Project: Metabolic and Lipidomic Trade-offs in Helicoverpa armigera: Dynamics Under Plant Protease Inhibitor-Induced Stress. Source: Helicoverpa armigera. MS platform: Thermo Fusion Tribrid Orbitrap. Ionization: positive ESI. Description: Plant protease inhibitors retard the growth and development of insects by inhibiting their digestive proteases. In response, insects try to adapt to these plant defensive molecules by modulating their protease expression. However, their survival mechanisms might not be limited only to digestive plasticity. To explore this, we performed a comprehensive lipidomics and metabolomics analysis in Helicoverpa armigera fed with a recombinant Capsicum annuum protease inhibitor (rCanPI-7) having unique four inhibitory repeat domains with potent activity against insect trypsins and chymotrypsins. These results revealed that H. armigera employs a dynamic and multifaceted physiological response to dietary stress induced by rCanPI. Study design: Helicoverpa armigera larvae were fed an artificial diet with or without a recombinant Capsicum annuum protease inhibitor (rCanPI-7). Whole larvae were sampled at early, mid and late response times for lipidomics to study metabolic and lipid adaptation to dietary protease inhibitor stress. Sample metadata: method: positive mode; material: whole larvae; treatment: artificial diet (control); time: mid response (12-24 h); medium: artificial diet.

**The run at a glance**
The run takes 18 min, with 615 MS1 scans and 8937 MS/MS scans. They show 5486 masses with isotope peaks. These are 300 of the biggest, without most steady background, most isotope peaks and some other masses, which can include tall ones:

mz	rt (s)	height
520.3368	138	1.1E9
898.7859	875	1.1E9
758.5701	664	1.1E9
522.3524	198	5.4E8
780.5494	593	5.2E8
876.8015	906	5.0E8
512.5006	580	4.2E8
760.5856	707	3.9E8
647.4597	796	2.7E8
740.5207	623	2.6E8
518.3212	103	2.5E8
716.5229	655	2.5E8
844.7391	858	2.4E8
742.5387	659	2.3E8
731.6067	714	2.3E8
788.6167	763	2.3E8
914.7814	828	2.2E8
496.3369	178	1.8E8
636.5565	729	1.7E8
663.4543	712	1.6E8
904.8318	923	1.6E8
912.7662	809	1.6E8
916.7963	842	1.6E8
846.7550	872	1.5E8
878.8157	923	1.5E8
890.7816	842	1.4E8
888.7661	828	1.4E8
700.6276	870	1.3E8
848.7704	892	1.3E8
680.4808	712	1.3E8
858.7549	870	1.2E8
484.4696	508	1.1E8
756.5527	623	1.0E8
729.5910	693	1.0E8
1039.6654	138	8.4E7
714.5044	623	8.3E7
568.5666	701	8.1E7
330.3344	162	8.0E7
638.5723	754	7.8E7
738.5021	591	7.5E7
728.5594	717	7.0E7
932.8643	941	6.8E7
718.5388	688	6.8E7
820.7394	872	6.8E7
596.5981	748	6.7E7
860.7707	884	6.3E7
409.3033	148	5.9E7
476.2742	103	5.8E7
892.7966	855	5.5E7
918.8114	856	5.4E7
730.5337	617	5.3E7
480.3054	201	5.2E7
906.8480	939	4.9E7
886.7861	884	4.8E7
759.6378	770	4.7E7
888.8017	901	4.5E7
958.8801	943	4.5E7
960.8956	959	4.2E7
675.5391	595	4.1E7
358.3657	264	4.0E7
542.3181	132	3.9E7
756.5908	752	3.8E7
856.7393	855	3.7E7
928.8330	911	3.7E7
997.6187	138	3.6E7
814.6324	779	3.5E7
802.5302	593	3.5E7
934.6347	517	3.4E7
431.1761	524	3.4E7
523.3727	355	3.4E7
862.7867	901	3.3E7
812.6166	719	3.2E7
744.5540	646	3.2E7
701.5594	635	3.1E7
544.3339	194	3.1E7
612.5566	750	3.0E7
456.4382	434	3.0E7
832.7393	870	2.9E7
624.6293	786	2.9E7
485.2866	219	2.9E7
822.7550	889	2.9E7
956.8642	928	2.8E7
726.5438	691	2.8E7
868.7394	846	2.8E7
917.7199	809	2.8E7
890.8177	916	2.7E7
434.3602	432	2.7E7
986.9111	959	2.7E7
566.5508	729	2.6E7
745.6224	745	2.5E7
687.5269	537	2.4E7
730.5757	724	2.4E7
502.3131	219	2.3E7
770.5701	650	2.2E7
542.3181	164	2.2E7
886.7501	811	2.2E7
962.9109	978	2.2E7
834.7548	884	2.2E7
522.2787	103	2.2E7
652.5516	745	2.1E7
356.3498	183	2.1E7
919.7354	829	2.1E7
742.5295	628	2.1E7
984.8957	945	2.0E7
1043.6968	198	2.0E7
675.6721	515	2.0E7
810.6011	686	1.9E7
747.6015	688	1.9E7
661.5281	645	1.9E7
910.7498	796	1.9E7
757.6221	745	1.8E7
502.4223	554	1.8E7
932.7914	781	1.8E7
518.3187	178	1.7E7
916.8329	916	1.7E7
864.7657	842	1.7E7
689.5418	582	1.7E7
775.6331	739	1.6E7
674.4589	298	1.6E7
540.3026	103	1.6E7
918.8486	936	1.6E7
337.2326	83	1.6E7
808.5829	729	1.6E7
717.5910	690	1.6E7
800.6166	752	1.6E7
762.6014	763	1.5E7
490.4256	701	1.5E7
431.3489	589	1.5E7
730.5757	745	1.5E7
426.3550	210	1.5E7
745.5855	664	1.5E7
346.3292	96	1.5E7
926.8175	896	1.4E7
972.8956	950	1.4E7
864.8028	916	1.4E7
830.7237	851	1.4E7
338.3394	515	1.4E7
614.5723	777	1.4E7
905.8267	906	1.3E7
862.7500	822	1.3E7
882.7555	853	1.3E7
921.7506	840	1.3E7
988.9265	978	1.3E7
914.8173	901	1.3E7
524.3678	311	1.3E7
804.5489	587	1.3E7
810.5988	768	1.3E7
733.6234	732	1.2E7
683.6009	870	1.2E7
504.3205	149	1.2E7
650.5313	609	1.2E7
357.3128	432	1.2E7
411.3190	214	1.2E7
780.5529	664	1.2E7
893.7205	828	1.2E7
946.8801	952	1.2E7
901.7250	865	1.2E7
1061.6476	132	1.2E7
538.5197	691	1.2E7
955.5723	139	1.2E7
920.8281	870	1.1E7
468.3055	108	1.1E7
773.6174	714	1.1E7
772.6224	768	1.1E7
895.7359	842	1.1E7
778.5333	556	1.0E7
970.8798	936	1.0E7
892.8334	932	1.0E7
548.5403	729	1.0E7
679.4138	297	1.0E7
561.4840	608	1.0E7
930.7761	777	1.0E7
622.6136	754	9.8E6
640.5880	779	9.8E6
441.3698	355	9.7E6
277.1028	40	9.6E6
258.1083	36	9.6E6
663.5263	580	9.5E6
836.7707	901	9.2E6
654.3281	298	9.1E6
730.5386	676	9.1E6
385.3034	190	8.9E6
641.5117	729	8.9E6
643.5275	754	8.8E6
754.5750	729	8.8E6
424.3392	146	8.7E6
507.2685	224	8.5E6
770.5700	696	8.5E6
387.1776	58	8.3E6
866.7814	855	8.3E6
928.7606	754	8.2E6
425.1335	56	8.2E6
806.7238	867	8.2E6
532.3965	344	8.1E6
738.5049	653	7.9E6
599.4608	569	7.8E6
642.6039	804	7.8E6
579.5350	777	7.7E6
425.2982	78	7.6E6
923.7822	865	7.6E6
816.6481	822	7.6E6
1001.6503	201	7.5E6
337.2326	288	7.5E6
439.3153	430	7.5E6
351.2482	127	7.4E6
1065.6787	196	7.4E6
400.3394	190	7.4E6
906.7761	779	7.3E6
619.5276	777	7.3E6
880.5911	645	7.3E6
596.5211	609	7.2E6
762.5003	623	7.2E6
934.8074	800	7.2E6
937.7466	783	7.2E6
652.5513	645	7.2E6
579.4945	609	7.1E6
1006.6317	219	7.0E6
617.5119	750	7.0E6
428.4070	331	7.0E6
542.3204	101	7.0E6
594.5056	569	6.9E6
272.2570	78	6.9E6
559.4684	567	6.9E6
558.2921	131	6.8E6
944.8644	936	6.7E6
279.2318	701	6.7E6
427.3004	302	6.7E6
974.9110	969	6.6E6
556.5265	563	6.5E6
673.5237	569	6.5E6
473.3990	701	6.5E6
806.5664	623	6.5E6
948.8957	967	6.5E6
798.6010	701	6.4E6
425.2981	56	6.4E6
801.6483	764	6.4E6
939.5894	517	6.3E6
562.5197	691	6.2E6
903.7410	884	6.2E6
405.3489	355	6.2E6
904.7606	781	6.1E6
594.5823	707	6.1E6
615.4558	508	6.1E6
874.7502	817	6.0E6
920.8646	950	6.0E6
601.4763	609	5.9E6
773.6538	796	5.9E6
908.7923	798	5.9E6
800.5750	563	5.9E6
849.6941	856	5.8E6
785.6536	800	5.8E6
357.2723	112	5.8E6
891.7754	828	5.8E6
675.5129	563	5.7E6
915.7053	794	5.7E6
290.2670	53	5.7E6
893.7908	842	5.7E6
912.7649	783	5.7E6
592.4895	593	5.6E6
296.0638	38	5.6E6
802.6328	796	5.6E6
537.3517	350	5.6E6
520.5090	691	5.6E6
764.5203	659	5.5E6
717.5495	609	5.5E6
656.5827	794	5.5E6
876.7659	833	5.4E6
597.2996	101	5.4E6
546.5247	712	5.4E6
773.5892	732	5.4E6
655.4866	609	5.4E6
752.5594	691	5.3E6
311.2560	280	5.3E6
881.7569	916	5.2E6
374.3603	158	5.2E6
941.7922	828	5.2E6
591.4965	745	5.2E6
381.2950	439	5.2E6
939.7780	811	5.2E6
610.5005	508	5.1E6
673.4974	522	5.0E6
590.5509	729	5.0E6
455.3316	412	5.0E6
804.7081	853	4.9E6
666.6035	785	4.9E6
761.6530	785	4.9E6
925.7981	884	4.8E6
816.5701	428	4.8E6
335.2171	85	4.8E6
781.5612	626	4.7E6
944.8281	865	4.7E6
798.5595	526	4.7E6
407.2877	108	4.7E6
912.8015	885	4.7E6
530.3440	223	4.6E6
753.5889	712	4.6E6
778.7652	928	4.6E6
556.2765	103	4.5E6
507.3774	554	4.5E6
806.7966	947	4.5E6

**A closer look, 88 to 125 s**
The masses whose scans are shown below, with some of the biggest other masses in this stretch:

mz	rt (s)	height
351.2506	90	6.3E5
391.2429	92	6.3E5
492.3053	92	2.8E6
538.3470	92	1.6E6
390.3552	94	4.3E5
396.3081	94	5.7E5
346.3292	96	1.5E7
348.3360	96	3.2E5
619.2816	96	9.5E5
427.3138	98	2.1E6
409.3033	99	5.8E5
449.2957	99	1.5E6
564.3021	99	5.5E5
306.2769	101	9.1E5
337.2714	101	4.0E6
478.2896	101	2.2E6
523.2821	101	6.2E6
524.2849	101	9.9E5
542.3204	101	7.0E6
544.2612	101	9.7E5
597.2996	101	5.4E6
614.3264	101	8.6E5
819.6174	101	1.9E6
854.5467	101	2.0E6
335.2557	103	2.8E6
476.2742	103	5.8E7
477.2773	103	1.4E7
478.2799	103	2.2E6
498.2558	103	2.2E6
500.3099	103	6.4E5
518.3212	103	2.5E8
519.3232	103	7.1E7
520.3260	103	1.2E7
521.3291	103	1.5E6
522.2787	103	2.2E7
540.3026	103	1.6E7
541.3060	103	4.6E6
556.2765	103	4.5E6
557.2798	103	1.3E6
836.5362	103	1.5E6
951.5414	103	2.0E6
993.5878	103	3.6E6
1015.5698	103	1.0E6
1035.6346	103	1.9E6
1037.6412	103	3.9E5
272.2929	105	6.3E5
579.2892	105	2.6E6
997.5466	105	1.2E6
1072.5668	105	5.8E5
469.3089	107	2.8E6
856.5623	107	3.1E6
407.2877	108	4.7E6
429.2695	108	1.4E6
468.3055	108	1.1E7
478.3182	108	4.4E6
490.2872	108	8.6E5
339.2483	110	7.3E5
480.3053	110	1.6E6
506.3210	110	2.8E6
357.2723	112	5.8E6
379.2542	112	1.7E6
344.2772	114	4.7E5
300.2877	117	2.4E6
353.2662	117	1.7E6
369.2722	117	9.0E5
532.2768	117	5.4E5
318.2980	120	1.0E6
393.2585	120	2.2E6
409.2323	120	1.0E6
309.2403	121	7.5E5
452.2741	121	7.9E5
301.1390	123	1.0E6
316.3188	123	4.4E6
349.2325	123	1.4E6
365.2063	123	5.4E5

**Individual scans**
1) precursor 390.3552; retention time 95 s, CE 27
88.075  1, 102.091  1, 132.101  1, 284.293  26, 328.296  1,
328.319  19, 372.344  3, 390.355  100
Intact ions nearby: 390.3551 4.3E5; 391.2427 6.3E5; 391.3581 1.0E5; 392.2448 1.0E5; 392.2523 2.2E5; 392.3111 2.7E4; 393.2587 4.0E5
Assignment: Best ion formula, uncertain: C22H48NO4+.
Fragment ions:
390.355 = C22H48NO4+ precursor
372.344 = C22H46NO3+
328.319 = C20H42NO2+
284.293 = C18H38NO+
Possible structures for C22H47NO4 [M+H]+ (probability):
CCCCCCCCCCCCCCN(CCOCCO)CCOCCO, p=0.26
none of these, p=0.74

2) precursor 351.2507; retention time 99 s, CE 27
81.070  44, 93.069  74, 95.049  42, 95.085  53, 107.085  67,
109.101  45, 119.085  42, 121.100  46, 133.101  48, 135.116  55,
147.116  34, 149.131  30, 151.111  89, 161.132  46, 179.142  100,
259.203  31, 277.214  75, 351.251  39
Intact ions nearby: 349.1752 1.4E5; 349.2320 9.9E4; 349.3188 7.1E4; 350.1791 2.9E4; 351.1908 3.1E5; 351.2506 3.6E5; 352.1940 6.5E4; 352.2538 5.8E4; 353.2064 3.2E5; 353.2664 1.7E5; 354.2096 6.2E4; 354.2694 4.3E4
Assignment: Ion formula C21H35O4+; adduct and structure open.
Fragment ions:
351.251 = C21H35O4+ precursor
277.214 = C18H29O2+
259.203 = C18H27O+
179.142 = C12H19O+
161.132 = C12H17+
151.111 = C10H15O+
149.131 = C11H17+
147.116 = C11H15+
135.116 = C10H15+
133.101 = C10H13+
121.100 = C9H13+
119.085 = C9H11+
109.101 = C8H13+
107.085 = C8H11+
95.085 = C7H11+
95.049 = C6H7O+
93.069 = C7H9+
81.070 = C6H9+

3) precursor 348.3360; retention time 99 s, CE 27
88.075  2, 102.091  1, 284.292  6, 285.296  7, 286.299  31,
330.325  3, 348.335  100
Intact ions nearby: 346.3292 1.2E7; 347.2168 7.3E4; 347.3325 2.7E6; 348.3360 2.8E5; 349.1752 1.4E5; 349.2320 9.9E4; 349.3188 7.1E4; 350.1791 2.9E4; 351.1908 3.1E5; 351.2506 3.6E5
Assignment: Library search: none. No formula scored well. Mass differences fit H2O to 330.325. Small ions: 88.075 C4H10NO+.

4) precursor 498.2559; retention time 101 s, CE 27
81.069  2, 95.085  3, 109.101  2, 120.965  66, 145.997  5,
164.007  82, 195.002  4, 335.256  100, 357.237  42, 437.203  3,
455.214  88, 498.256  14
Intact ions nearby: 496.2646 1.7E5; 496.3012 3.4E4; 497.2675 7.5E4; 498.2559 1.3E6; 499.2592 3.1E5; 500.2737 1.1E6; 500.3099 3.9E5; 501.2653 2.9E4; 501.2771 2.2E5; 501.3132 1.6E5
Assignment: Likely formula C23H42NO7P ([M+Na]+, ion C23H42NNaO7P+). Class: Glycerophospholipids.
Fragment ions:
498.256 = C23H42NNaO7P+ precursor
455.214 = C21H37NaO7P+
357.237 = C21H34NaO3+
164.007 = C2H8NNaO4P+
145.997 = C2H6NNaO3P+

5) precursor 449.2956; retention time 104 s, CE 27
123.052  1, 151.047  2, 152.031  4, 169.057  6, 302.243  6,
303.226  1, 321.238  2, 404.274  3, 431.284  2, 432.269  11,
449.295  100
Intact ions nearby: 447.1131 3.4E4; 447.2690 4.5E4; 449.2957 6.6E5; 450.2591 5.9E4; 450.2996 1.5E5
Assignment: Likely formula C23H42N2O5 ([M+Na]+, ion C23H42N2NaO5+). Class: Carboxylic acids and derivatives.
Fragment ions:
449.295 = C23H42N2NaO5+ precursor
432.269 = C23H39NNaO5+
431.284 = C23H40N2NaO4+
404.274 = C22H39NNaO4+
302.243 = C18H33NNaO+
169.057 = C5H10N2NaO3+
152.031 = C5H7NNaO3+
151.047 = C5H8N2NaO2+
123.052 = C4H8N2NaO+
Possible structures for C23H42N2O5 [M+Na]+ (probability):
CCCCCCCCCC(=O)CCCCCCCC(=O)NC(CCC(N)=O)C(=O)O (in silico), p=0.04
CCCCCCCC(=O)CCCCCCCCCC(=O)NC(CCC(N)=O)C(=O)O (in silico), p=0.03
CCCCCCCCC(=O)CCCCCCCCC(=O)NC(CCC(N)=O)C(=O)O (in silico), p=0.03
none of these, p=0.90

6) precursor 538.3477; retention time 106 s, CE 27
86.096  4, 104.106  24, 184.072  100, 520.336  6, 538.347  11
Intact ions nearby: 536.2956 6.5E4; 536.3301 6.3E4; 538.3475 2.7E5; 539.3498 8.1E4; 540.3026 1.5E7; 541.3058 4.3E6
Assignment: Likely formula C26H52NO8P ([M+H]+, ion C26H53NO8P+). Class: Glycerophospholipids.
Fragment ions:
538.347 = C26H53NO8P+ precursor
520.336 = C26H51NO7P+
184.072 = C5H15NO4P+
104.106 = C5H14NO+

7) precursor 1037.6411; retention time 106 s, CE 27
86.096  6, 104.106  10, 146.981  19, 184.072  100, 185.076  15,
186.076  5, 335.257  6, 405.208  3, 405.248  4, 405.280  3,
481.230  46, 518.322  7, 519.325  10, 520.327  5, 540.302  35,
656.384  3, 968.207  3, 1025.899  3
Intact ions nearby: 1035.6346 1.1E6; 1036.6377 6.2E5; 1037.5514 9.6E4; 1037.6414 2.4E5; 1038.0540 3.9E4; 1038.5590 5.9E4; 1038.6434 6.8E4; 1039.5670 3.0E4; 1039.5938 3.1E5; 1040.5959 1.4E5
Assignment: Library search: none. No formula scored well. Small ions: 104.106 C5H14NO+, 86.096 C5H12N+.

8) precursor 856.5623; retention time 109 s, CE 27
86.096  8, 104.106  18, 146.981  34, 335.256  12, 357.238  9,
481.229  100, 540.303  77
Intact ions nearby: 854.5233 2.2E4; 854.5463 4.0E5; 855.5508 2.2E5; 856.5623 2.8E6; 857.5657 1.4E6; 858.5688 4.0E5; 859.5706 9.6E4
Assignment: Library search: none. No formula scored well. Small ions: 104.106 C5H14NO+, 86.096 C5H12N+. Often a marker: 104.106 (choline); isomers are possible.

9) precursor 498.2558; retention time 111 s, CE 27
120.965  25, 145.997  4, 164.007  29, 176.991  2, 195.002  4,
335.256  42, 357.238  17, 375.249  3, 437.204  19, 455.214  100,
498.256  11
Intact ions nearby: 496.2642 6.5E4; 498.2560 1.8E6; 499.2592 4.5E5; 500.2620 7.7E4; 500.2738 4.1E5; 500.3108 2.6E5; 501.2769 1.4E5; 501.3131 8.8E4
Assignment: Likely the lipid LPE 18:3 (C23H42NO7P, [M+Na]+). This ion alone may not settle the call.
Fragment ions:
498.256 = C23H42NNaO7P+ precursor
455.214 = C21H37NaO7P+
437.204 = C21H35NaO6P+
357.238 = C21H34NaO3+
164.007 = C2H8NNaO4P+

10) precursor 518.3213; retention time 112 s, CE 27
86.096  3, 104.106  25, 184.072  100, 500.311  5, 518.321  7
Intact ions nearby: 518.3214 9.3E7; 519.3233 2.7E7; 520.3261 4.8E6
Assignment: Lipid: LPC 18:3 (C26H48NO7P, [M+H]+).
Fragment ions:
518.321 = C26H49NO7P+ precursor
500.311 = C26H47NO6P+
184.072 = C5H15NO4P+
104.106 = C5H14NO+

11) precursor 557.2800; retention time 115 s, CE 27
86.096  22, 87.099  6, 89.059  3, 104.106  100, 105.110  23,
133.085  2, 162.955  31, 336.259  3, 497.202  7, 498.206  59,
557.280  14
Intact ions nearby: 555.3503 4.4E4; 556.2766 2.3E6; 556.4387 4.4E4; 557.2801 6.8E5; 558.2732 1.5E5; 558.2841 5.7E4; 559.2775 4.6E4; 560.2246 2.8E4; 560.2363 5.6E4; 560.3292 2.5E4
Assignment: A weak lead: LPC 18:3, C26H48NO7P, [M+K]+. The selected precursor is its M+1 isotope peak.

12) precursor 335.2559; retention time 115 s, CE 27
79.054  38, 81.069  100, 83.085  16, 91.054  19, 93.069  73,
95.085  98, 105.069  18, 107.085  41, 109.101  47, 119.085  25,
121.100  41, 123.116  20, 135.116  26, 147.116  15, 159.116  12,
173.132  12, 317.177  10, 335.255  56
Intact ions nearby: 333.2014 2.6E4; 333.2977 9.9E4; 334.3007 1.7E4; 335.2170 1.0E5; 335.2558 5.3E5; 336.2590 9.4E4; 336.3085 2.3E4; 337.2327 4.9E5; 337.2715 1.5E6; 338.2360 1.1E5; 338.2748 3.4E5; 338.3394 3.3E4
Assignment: Comes out with scan 9, whose fragments include this mass, so it may be a piece formed before the scan. Going by this scan only: A weak lead: MG 18:3, C21H36O4, [M+H-H2O]+.
Fragment ions:
335.255 = C21H35O3+ precursor
173.132 = C13H17+
159.116 = C12H15+
147.116 = C11H15+
135.116 = C10H15+
123.116 = C9H15+
121.100 = C9H13+
119.085 = C9H11+
109.101 = C8H13+
107.085 = C8H11+
105.069 = C8H9+
95.085 = C7H11+
93.069 = C7H9+
91.054 = C7H7+
83.085 = C6H11+
81.069 = C6H9+
79.054 = C6H7+

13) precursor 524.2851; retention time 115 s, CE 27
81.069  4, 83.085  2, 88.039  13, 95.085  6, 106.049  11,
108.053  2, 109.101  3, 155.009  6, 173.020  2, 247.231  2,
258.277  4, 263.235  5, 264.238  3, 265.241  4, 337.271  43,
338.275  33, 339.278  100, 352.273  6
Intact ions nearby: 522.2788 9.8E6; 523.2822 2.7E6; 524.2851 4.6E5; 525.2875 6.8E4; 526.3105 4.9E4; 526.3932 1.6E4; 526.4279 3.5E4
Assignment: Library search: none. No formula scored well. Small ions: 106.049 C3H8NO3+, 95.085 C7H11+, 88.039 C3H6NO2+.

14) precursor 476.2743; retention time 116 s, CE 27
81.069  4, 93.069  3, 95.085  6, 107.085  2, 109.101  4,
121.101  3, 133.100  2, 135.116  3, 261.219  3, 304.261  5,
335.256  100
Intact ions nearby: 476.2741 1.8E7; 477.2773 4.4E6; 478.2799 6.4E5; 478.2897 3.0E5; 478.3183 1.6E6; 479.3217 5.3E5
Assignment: Appears at about the same time as scan 9, and together they fit one molecule, C23H42NO7P, as [M+Na]+ there and [M+H]+ here. So this ion is probably C23H43NO7P+.
Fragment ions:
335.256 = C21H35O3+
304.261 = C20H34NO+
95.085 = C7H11+
81.069 = C6H9+

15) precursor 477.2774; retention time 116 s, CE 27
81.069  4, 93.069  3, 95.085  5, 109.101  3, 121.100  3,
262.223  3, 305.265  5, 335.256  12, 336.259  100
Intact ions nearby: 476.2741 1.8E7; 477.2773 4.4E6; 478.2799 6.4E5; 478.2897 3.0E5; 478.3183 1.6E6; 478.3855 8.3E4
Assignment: Best ion formula, uncertain: C23H43NO7P+. The selected precursor is its M+1 isotope peak.

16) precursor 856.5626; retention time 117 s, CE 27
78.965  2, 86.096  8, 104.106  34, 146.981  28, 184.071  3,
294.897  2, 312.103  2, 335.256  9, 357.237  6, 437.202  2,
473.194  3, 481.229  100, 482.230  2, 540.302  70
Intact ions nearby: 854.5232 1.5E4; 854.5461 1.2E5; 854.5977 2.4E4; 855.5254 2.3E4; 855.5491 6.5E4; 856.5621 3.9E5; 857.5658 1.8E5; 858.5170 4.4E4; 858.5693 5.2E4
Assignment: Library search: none. No formula scored well. Small ions: 104.106 C5H14NO+, 86.096 C5H12N+. Often a marker: 104.106 (choline); isomers are possible.

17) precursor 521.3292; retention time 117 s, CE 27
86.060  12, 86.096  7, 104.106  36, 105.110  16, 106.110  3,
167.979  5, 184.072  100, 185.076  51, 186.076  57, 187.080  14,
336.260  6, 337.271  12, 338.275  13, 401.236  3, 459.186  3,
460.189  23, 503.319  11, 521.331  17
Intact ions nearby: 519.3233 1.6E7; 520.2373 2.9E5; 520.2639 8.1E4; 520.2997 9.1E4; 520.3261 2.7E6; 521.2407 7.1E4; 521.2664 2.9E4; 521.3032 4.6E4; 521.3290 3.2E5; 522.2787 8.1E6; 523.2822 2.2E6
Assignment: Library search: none. No formula scored well. Small ions: 104.106 C5H14NO+, 86.096 C5H12N+, 86.060 C4H8NO+. Often a marker: 104.106 (choline); isomers are possible.

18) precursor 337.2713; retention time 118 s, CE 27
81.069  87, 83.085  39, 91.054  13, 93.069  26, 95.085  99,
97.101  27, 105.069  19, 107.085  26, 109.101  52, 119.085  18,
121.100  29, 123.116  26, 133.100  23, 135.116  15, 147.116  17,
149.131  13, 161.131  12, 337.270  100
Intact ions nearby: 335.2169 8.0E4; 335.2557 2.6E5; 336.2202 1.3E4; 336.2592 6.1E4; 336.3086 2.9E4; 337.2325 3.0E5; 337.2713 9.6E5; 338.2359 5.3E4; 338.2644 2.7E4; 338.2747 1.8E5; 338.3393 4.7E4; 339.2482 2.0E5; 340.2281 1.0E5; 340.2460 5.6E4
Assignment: A weak lead: MG 18:2, C21H38O4, [M+H-H2O]+.
Fragment ions:
337.270 = C21H37O3+ precursor
161.131 = C12H17+
149.131 = C11H17+
147.116 = C11H15+
135.116 = C10H15+
133.100 = C10H13+
123.116 = C9H15+
121.100 = C9H13+
119.085 = C9H11+
109.101 = C8H13+
107.085 = C8H11+
105.069 = C8H9+
97.101 = C7H13+
95.085 = C7H11+
93.069 = C7H9+
91.054 = C7H7+
83.085 = C6H11+
81.069 = C6H9+

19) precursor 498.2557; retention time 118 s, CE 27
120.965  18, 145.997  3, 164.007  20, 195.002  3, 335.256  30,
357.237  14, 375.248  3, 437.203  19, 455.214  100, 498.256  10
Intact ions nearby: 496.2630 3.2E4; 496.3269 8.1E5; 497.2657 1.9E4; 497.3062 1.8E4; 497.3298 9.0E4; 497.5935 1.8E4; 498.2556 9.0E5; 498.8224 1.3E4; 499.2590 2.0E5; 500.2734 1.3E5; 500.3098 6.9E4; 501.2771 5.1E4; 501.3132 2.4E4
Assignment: Likely formula C23H42NO7P ([M+Na]+, ion C23H42NNaO7P+). Class: Glycerophospholipids. This scan alone may not settle the call.
Fragment ions:
498.256 = C23H42NNaO7P+ precursor
455.214 = C21H37NaO7P+
437.203 = C21H35NaO6P+
357.237 = C21H34NaO3+
164.007 = C2H8NNaO4P+

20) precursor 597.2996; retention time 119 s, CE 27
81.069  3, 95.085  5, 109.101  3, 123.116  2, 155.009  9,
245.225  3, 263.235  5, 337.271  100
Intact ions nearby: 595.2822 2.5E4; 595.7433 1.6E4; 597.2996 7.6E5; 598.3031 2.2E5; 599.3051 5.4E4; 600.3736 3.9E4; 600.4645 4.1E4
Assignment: Likely the lipid LPI 18:2 (C27H49O12P, [M+H]+).
Fragment ions:
337.271 = C21H37O3+
263.235 = C18H31O+
155.009 = C3H8O5P+
95.085 = C7H11+

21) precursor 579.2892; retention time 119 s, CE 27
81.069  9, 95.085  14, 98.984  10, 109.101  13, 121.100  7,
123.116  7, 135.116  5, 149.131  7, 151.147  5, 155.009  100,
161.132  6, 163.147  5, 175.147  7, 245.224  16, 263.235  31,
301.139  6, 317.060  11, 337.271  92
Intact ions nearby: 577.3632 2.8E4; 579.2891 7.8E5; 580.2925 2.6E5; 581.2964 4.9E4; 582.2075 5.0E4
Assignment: Best ion formula, uncertain: C27H48O11P+. Class: Glycerophospholipids. This scan alone may not settle the call.
Fragment ions:
337.271 = C21H37O3+
301.139 = C11H26O7P+
263.235 = C18H31O+
245.224 = C18H29+
175.147 = C13H19+
163.147 = C12H19+
161.132 = C12H17+
155.009 = C3H8O5P+
151.147 = C11H19+
149.131 = C11H17+
135.116 = C10H15+
123.116 = C9H15+
121.100 = C9H13+
109.101 = C8H13+
98.984 = H4O4P+
95.085 = C7H11+
81.069 = C6H9+

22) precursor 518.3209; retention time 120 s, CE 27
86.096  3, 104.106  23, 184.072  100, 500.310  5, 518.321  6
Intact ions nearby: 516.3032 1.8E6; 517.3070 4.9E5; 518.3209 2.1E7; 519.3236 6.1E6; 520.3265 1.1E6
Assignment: Likely formula C26H48NO7P ([M+H]+, ion C26H49NO7P+). Class: Glycerophospholipids.
Fragment ions:
518.321 = C26H49NO7P+ precursor
500.310 = C26H47NO6P+
184.072 = C5H15NO4P+
104.106 = C5H14NO+

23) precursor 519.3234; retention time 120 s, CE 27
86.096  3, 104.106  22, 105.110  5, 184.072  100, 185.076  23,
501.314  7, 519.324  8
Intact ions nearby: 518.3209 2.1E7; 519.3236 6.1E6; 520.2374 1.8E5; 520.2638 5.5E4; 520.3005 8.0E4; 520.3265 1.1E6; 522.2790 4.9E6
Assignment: A weak lead: LPC 18:3, C26H48NO7P, [M+H]+. The selected precursor is its M+1 isotope peak.

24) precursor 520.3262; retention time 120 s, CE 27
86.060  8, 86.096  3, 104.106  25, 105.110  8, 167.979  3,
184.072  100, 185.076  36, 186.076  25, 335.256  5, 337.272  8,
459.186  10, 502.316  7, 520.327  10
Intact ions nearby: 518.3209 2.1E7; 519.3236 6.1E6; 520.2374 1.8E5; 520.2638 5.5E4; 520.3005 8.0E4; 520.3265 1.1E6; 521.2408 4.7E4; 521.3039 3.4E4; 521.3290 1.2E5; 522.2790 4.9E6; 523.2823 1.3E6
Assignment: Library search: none. No formula scored well. Small ions: 104.106 C5H14NO+, 86.060 C4H8NO+. Often a marker: 104.106 (choline); isomers are possible.

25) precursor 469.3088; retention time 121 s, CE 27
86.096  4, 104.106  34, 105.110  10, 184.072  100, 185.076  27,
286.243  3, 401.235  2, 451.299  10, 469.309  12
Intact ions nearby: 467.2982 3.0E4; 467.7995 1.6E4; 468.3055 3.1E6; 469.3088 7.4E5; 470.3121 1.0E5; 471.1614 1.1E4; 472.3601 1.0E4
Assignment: Ion formula C22H47NO7P+; adduct and structure open. Class: Glycerophospholipids. The selected precursor is its M+1 isotope peak.

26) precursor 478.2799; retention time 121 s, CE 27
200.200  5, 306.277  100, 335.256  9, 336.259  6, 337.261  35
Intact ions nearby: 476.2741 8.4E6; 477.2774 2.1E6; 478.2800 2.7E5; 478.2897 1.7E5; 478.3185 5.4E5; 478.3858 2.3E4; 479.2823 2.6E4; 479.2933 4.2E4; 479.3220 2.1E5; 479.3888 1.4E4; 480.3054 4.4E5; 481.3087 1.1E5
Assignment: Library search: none. Candidate ion formulas, none certain: C26H40NO7+, score 0.72. Top candidate: [M+H]+ of C26H39NO7. Assuming C26H40NO7+: assigned product ions: 335.256 C21H35O3+, 306.277 C20H36NO+, 200.200 C12H26NO+. The spectrum may be mixed.

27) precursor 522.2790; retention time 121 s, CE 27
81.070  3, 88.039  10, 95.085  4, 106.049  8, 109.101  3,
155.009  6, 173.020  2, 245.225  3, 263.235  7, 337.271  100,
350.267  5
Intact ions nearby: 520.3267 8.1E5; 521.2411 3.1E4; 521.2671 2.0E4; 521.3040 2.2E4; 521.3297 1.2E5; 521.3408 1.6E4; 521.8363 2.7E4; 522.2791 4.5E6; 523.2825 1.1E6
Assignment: Likely formula C24H44NO9P ([M+H]+, ion C24H45NO9P+). This scan alone may not settle the call.
Fragment ions:
350.267 = C21H36NO3+
337.271 = C21H37O3+
263.235 = C18H31O+
155.009 = C3H8O5P+
106.049 = C3H8NO3+
88.039 = C3H6NO2+

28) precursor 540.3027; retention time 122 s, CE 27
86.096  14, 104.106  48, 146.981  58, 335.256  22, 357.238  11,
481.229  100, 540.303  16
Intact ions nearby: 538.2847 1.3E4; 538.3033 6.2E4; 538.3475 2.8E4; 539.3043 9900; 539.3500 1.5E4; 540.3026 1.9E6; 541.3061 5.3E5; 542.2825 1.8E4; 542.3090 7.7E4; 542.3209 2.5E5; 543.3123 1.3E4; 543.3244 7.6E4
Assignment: Appears at about the same time as scan 10, and the two masses fit one molecule, C26H48NO7P, as [M+H]+ there and [M+Na]+ here. A weak lead: LPC 18:3, C26H48NO7P, [M+Na]+.
Fragment ions:
540.303 = C26H48NNaO7P+ precursor
481.229 = C23H39NaO7P+
146.981 = C2H5NaO4P+
104.106 = C5H14NO+
86.096 = C5H12N+

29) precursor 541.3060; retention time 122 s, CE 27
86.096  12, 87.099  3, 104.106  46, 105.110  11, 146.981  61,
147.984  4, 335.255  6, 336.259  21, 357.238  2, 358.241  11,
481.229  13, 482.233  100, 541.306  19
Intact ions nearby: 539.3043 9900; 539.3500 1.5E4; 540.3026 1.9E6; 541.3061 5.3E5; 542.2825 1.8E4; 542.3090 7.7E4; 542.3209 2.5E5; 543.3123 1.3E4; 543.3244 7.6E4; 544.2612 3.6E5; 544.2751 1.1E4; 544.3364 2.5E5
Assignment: Best ion formula, uncertain: C26H48NNaO7P+. Class: Glycerophospholipids. The selected precursor is its M+1 isotope peak.

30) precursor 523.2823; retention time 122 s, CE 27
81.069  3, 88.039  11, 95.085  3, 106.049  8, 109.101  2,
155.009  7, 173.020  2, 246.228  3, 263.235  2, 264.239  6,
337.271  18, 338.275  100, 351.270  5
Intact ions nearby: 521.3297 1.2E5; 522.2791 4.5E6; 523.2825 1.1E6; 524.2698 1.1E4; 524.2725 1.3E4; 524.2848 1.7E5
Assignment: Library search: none. No formula scored well. Small ions: 106.049 C3H8NO3+, 88.039 C3H6NO2+.

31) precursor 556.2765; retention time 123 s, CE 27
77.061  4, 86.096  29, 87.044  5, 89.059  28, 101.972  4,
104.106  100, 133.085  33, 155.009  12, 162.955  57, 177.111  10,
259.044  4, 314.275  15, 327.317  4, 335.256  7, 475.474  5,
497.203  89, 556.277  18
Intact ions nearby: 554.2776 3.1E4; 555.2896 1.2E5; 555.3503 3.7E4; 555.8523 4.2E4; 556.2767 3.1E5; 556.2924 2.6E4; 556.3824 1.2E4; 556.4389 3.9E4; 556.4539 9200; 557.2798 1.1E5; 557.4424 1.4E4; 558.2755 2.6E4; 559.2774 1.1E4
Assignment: Appears at about the same time as scan 10, and the two masses fit one molecule, C26H48NO7P, as [M+H]+ there and [M+K]+ here. A weak lead: LPC 18:3, C26H48NO7P, [M+K]+. This scan alone may not settle the call.
Fragment ions:
556.277 = C26H48KNO7P+ precursor
497.203 = C23H39KO7P+
335.256 = C21H35O3+
162.955 = C2H5KO4P+
104.106 = C5H14NO+
87.044 = C4H7O2+
86.096 = C5H12N+

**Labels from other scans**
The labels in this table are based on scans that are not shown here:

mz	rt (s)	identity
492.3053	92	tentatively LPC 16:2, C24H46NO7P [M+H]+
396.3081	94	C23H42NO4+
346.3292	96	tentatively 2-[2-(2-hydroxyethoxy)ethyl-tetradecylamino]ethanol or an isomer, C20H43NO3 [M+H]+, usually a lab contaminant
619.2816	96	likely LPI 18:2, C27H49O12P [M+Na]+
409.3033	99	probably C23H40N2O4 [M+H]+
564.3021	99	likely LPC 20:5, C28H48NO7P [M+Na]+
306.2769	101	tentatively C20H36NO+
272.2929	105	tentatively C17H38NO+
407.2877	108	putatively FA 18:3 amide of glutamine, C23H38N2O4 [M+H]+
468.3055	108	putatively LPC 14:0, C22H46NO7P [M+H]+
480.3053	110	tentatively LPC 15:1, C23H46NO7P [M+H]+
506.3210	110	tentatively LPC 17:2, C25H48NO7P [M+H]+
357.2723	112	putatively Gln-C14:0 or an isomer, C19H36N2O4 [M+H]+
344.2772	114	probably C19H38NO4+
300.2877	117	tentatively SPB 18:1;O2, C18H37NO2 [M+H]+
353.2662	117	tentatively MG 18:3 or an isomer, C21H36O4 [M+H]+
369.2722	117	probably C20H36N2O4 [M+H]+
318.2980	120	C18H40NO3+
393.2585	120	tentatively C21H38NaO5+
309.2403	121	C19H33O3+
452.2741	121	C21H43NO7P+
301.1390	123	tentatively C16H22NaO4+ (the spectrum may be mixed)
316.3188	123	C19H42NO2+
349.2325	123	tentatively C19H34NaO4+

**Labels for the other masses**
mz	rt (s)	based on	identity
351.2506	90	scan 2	C21H35O4+
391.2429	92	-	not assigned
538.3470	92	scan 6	probably C26H52NO8P [M+H]+
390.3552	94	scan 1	tentatively C22H48NO4+
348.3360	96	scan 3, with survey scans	probably an isotope peak of 346.3292
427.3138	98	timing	probably [M+H]+ of the molecule that gives 449.2957 (C23H42N2O5)
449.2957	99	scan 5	probably C23H42N2O5 [M+Na]+
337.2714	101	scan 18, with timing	tentatively MG 18:2, C21H38O4 [M+H-H2O]+, though it may just be an in-source fragment of the molecule that gives 597.2996 (likely LPI 18:2)
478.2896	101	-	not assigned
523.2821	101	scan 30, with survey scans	probably an isotope peak of 522.2787
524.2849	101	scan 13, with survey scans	probably an isotope peak of 522.2787
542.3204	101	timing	probably [M+H]+ of the molecule that gives 564.3021 (likely LPC 20:5)
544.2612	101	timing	probably [M+Na]+ of the molecule that gives 522.2787 (C24H44NO9P)
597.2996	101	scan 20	likely LPI 18:2, C27H49O12P [M+H]+
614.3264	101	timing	probably [M+NH4]+ of the molecule that gives 597.2996 (likely LPI 18:2)
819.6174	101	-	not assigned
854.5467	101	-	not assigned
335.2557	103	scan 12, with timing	tentatively MG 18:3, C21H36O4 [M+H-H2O]+, though it may just be an in-source fragment of the molecule that gives 498.2558 (likely LPE 18:3)
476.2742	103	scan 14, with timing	probably [M+H]+ of the molecule that gives 498.2558 (likely LPE 18:3)
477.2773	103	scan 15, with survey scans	probably an isotope peak of 476.2742
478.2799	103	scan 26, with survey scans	probably an isotope peak of 476.2742
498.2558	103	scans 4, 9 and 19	likely LPE 18:3, C23H42NO7P [M+Na]+
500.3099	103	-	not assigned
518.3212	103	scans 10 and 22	LPC 18:3, C26H48NO7P [M+H]+
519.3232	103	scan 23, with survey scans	probably an isotope peak of 518.3212
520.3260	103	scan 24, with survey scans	probably an isotope peak of 518.3212
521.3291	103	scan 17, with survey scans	probably an isotope peak of 518.3212
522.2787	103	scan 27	probably C24H44NO9P [M+H]+
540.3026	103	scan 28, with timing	probably [M+Na]+ of the molecule that gives 518.3212 (LPC 18:3)
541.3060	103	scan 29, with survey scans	probably an isotope peak of 540.3026
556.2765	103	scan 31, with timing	probably [M+K]+ of the molecule that gives 518.3212 (LPC 18:3)
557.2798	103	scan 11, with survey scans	probably an isotope peak of 556.2765
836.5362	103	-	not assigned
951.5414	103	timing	probably [2M+H]+ of the molecule that gives 498.2558 (likely LPE 18:3)
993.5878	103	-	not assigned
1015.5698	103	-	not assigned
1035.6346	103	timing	probably [2M+H]+ of the molecule that gives 518.3212 (LPC 18:3)
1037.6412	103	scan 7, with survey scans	probably an isotope peak of 1035.6346
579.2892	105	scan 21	tentatively C27H48O11P+
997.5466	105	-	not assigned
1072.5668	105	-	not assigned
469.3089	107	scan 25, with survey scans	probably an isotope peak of 468.3055
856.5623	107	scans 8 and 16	not assigned
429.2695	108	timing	probably [M+Na]+ of the molecule that gives 407.2877 (putatively FA 18:3 amide of glutamine)
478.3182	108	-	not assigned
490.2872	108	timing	probably [M+Na]+ of the molecule that gives 468.3055 (putatively LPC 14:0)
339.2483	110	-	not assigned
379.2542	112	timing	probably [M+Na]+ of the molecule that gives 357.2723 (putatively Gln-C14:0 or an isomer)
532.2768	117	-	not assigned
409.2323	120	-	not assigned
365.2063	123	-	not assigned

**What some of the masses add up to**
- At 99 s, 2 masses probably come from one molecule, likely LPC 20:5 (C28H48NO7P): 564.3021 [M+Na]+ and 542.3204 [M+H]+.
- At 99 s, 2 masses probably come from one molecule, C23H42N2O5: 449.2957 [M+Na]+ and 427.3138 [M+H]+.
- At 101 s, 2 masses probably come from one molecule, likely LPI 18:2 (C27H49O12P): 597.2996 [M+H]+ and 614.3264 [M+NH4]+.
- At 103 s, 4 masses probably come from one molecule, LPC 18:3 (C26H48NO7P): 518.3212 [M+H]+, 540.3026 [M+Na]+, 556.2765 [M+K]+ and 1035.6346 [2M+H]+.
- At 103 s, 3 masses probably come from one molecule, likely LPE 18:3 (C23H42NO7P): 498.2558 [M+Na]+, 476.2742 [M+H]+ and 951.5414 [2M+H]+.
- At 103 s, 2 masses probably come from one molecule, C24H44NO9P: 522.2787 [M+H]+ and 544.2612 [M+Na]+.
- At 108 s, 2 masses probably come from one molecule, putatively LPC 14:0 (C22H46NO7P): 468.3055 [M+H]+ and 490.2872 [M+Na]+.
- At 108 s, 2 masses probably come from one molecule, putatively FA 18:3 amide of glutamine (C23H38N2O4): 407.2877 [M+H]+ and 429.2695 [M+Na]+.
- At 112 s, 2 masses probably come from one molecule, putatively Gln-C14:0 or an isomer (C19H36N2O4): 357.2723 [M+H]+ and 379.2542 [M+Na]+.